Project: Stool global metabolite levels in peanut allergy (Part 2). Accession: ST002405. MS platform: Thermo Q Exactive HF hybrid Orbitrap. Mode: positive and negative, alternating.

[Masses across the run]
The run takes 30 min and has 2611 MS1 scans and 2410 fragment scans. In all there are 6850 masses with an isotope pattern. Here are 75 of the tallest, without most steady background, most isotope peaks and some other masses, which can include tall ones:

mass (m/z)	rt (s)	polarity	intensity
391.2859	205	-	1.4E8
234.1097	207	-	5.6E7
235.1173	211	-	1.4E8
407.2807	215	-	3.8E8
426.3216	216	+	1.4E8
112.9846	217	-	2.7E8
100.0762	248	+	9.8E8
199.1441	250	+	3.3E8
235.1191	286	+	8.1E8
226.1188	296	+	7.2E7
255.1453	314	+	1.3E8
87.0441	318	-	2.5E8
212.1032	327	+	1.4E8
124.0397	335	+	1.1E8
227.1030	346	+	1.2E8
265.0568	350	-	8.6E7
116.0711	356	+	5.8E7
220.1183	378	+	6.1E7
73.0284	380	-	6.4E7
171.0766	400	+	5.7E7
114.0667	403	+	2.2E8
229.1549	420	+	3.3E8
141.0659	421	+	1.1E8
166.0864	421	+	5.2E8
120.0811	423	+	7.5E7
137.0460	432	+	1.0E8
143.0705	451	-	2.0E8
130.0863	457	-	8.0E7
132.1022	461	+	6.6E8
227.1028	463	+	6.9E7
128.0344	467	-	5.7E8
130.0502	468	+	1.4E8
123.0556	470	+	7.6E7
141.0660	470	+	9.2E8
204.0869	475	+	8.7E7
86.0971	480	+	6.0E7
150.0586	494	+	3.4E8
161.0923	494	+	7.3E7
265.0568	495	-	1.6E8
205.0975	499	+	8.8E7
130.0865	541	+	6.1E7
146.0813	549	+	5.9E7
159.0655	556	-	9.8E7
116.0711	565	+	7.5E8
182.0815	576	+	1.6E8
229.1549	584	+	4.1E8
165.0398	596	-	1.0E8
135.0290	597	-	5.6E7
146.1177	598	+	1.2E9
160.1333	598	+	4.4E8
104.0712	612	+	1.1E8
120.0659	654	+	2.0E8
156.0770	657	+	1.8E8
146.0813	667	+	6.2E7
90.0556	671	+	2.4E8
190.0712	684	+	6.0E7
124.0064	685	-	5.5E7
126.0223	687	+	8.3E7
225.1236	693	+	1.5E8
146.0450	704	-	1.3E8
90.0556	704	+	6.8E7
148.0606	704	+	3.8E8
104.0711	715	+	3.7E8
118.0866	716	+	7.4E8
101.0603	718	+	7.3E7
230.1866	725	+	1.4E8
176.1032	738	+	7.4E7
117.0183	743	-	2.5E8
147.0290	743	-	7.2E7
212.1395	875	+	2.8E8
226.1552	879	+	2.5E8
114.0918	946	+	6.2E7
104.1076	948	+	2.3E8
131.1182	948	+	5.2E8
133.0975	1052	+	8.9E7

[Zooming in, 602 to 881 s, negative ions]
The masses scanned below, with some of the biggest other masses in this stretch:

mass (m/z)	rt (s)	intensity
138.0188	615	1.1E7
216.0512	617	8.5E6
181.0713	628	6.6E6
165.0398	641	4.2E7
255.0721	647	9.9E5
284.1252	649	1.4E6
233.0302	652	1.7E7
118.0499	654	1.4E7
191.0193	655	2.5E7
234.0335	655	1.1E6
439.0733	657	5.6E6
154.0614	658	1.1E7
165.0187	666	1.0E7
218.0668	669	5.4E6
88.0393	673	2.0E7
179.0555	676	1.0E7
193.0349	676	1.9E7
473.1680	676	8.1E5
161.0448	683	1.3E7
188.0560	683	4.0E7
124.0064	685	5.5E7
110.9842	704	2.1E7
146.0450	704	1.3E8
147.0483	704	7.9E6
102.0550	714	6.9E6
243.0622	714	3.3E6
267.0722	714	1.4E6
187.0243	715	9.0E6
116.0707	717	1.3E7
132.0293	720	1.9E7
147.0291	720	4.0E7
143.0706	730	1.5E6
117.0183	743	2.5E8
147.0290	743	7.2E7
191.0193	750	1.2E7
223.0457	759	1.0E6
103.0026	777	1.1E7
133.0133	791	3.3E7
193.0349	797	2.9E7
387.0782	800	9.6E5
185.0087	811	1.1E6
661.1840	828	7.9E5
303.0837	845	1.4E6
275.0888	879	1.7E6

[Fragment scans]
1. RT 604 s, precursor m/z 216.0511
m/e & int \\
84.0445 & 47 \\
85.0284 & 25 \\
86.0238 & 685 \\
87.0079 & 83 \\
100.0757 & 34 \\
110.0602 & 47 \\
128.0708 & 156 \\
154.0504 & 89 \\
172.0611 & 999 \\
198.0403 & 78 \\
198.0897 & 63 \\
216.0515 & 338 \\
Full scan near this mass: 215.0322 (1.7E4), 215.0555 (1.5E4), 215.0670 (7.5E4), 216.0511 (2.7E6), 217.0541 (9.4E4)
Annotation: C8H10NO6-; most likely C8H11NO6 as [M-H]-. No structure assigned. Class: Carboxylic acids and derivatives.
Possible structures for C8H11NO6 [M-H]- (probability):
0.34 2-(2-oxopropanoylamino)pentanedioic acid, CC(=O)C(=O)NC(CCC(=O)O)C(=O)O
0.13 O=C(O)CCCNC(=O)C(=O)CC(=O)O (in silico)
0.53 other

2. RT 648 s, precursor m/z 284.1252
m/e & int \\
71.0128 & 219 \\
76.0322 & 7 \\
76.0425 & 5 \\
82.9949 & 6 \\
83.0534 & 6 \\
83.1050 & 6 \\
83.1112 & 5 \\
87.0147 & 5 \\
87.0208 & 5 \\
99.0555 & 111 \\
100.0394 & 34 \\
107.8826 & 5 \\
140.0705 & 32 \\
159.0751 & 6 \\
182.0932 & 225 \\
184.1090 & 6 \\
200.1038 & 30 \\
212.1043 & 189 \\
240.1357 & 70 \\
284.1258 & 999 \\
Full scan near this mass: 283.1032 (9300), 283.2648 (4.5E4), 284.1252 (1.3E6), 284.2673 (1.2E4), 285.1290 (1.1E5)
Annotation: C12H18N3O5-; most likely C12H19N3O5 as [M-H]-. No structure assigned.

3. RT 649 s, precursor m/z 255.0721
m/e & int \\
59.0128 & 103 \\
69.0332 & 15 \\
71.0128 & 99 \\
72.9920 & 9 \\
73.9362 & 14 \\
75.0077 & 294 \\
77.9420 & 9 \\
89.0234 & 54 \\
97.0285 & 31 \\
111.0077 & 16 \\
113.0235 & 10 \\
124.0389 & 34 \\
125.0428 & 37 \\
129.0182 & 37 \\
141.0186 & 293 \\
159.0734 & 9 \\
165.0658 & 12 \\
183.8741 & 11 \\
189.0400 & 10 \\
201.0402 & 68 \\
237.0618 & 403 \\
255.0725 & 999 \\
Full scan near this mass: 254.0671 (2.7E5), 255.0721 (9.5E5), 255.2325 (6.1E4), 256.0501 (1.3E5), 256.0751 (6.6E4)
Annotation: Mass differences fit H2O to 237.0618, 3 H2O to 201.0402, C6H12O6 to 75.0077. The ion is C8H15O9-.

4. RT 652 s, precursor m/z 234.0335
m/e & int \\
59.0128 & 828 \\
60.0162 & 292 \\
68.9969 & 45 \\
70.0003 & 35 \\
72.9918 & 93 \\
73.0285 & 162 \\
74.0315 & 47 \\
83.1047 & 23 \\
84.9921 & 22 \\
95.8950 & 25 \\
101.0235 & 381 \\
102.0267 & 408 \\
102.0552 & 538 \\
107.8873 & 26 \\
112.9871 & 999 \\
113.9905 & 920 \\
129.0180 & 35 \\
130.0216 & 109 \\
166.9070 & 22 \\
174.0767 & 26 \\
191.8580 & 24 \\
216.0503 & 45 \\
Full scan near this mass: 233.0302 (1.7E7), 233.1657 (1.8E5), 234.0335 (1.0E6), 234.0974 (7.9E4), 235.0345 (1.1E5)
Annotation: Ion formula probably C8H9O8-. The selected precursor is its M+1 isotope peak.

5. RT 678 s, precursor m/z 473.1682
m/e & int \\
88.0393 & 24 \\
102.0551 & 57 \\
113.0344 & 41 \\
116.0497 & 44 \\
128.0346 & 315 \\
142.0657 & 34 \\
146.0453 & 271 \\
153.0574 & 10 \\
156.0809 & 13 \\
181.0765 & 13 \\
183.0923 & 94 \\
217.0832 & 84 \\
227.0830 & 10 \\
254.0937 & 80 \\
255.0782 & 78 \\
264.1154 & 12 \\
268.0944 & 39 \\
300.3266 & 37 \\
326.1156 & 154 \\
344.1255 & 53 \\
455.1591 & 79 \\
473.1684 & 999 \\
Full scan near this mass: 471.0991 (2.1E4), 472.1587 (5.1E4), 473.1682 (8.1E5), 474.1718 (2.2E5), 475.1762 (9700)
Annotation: Mass differences fit H2O to 455.1591, C5H7NO3 to 344.1255. Ion formula probably C22H25N4O8-.

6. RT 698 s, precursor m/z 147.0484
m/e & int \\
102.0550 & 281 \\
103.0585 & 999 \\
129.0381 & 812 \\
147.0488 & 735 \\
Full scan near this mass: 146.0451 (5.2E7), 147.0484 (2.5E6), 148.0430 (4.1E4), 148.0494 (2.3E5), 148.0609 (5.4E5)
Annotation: Level 4: C6H12O2S | [M-H]-.

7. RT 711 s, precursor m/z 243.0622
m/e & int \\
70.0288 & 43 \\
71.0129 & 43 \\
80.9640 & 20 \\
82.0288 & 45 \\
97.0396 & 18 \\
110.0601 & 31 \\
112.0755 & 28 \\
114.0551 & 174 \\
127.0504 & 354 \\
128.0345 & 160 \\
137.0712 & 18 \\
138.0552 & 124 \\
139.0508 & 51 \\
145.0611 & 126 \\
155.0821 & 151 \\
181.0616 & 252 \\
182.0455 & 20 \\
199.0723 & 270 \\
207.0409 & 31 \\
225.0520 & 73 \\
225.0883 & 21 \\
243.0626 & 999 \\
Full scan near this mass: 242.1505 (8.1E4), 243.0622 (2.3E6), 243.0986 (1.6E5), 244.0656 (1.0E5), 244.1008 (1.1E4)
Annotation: Mass differences fit H2O to 225.0520, CO2 to 199.0723. C9H11N2O6-; most likely C9H12N2O6 as [M-H]-. No structure assigned.

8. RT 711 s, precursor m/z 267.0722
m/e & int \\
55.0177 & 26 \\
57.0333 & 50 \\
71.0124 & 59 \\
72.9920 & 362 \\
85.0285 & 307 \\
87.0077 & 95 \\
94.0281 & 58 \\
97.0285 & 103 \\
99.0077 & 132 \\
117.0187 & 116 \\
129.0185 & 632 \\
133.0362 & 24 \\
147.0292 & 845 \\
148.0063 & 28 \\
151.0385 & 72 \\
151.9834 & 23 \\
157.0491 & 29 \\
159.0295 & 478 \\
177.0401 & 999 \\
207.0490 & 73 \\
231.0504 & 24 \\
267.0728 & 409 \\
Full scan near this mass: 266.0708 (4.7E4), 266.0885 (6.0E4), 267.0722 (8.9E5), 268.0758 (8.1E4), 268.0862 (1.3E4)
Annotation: C9H15O9-; most likely C9H16O9 as [M-H]-. No structure assigned.

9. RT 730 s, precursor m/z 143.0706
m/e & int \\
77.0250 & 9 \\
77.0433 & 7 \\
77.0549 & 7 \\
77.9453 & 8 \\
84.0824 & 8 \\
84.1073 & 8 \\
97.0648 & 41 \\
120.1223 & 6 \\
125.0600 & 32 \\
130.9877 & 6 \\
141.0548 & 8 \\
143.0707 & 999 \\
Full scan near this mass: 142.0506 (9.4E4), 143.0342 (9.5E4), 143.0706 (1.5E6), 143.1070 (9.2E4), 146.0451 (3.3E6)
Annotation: Mass differences fit H2O to 125.0600, CH2O2 to 97.0648. Small ions: 77.0250 C2H5O3-.

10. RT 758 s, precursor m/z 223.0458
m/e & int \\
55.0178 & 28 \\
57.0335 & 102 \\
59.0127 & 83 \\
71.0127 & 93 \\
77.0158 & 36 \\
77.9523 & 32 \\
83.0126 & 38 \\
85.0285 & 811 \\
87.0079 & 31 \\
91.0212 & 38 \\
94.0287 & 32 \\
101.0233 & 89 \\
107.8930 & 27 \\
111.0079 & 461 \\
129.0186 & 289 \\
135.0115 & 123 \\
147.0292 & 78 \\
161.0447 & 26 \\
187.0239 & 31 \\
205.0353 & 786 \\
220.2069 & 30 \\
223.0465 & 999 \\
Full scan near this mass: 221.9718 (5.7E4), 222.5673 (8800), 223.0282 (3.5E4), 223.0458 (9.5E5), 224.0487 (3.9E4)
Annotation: Mass differences fit H2O to 205.0353. The ion is C7H11O8-. This ion alone may not settle the call.

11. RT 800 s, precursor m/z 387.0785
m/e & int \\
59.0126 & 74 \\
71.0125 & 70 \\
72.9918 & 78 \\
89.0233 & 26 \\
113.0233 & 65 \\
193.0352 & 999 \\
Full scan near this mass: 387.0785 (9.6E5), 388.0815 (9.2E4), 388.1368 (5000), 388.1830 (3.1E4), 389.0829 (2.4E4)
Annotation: The ion is C12H19O14-.

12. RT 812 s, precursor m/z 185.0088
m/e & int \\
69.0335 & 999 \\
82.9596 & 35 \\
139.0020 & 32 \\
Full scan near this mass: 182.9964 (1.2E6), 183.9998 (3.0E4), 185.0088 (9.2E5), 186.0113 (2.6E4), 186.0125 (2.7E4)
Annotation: The ion is C7H5O6-. A better scan would help confirm this.

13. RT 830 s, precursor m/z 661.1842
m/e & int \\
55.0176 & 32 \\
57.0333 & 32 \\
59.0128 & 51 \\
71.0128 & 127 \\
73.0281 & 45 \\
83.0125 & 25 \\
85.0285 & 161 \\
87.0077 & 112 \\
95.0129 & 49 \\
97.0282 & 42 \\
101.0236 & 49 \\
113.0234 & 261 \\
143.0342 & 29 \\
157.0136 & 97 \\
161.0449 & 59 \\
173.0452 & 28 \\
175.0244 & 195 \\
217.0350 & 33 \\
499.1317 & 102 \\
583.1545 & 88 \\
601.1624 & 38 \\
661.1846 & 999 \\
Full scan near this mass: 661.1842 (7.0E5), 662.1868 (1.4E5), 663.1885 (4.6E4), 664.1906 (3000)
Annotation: Mass differences fit C2H4O2 to 601.1624, C6H10O5 to 499.1317.

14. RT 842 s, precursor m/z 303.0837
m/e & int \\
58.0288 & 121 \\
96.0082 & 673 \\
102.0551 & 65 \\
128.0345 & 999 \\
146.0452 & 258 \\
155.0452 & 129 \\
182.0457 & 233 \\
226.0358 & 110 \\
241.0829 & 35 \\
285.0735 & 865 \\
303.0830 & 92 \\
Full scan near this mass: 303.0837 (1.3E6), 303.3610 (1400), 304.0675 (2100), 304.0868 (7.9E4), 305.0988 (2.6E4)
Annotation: [M-H]- of spaglumic acid (C11H16N2O8); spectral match. CC(=O)NC(CC(=O)O)C(=O)NC(CCC(=O)O)C(=O)O

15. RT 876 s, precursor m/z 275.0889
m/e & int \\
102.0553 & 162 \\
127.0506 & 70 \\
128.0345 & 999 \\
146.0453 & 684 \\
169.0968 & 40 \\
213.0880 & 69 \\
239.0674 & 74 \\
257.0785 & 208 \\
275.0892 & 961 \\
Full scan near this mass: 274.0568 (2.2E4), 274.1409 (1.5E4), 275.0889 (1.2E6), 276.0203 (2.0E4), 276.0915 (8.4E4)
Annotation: Mass differences fit H2O to 257.0785, C5H7NO3 to 146.0453.

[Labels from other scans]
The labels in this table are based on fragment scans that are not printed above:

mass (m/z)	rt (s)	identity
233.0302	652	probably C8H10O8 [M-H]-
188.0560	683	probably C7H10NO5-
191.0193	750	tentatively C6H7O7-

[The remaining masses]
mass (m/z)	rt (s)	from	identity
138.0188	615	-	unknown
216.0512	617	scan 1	probably C8H11NO6 [M-H]-
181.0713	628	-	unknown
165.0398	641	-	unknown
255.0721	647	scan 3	probably C8H15O9-
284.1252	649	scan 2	probably C12H19N3O5 [M-H]-
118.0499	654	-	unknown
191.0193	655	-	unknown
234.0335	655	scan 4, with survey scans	probably an isotope peak of 233.0302
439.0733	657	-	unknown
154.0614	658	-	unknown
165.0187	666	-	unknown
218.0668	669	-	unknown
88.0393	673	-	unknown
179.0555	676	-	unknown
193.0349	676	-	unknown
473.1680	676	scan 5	tentatively C22H25N4O8-
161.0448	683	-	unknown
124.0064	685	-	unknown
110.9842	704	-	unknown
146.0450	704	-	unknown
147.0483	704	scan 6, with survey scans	probably an isotope peak of 146.0450, and not the ion that its scan alone suggests
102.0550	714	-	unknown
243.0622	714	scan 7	probably C9H12N2O6 [M-H]-
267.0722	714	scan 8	probably C9H16O9 [M-H]-
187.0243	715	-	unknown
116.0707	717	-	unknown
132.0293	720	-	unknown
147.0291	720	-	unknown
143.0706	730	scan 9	unknown
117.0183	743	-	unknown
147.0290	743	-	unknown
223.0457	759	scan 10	probably C7H11O8-
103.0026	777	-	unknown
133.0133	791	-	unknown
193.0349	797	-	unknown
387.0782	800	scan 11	C12H19O14-
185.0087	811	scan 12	probably C7H5O6-
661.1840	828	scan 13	unknown
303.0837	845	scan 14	putatively spaglumic acid, C11H16N2O8 [M-H]-
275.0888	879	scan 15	unknown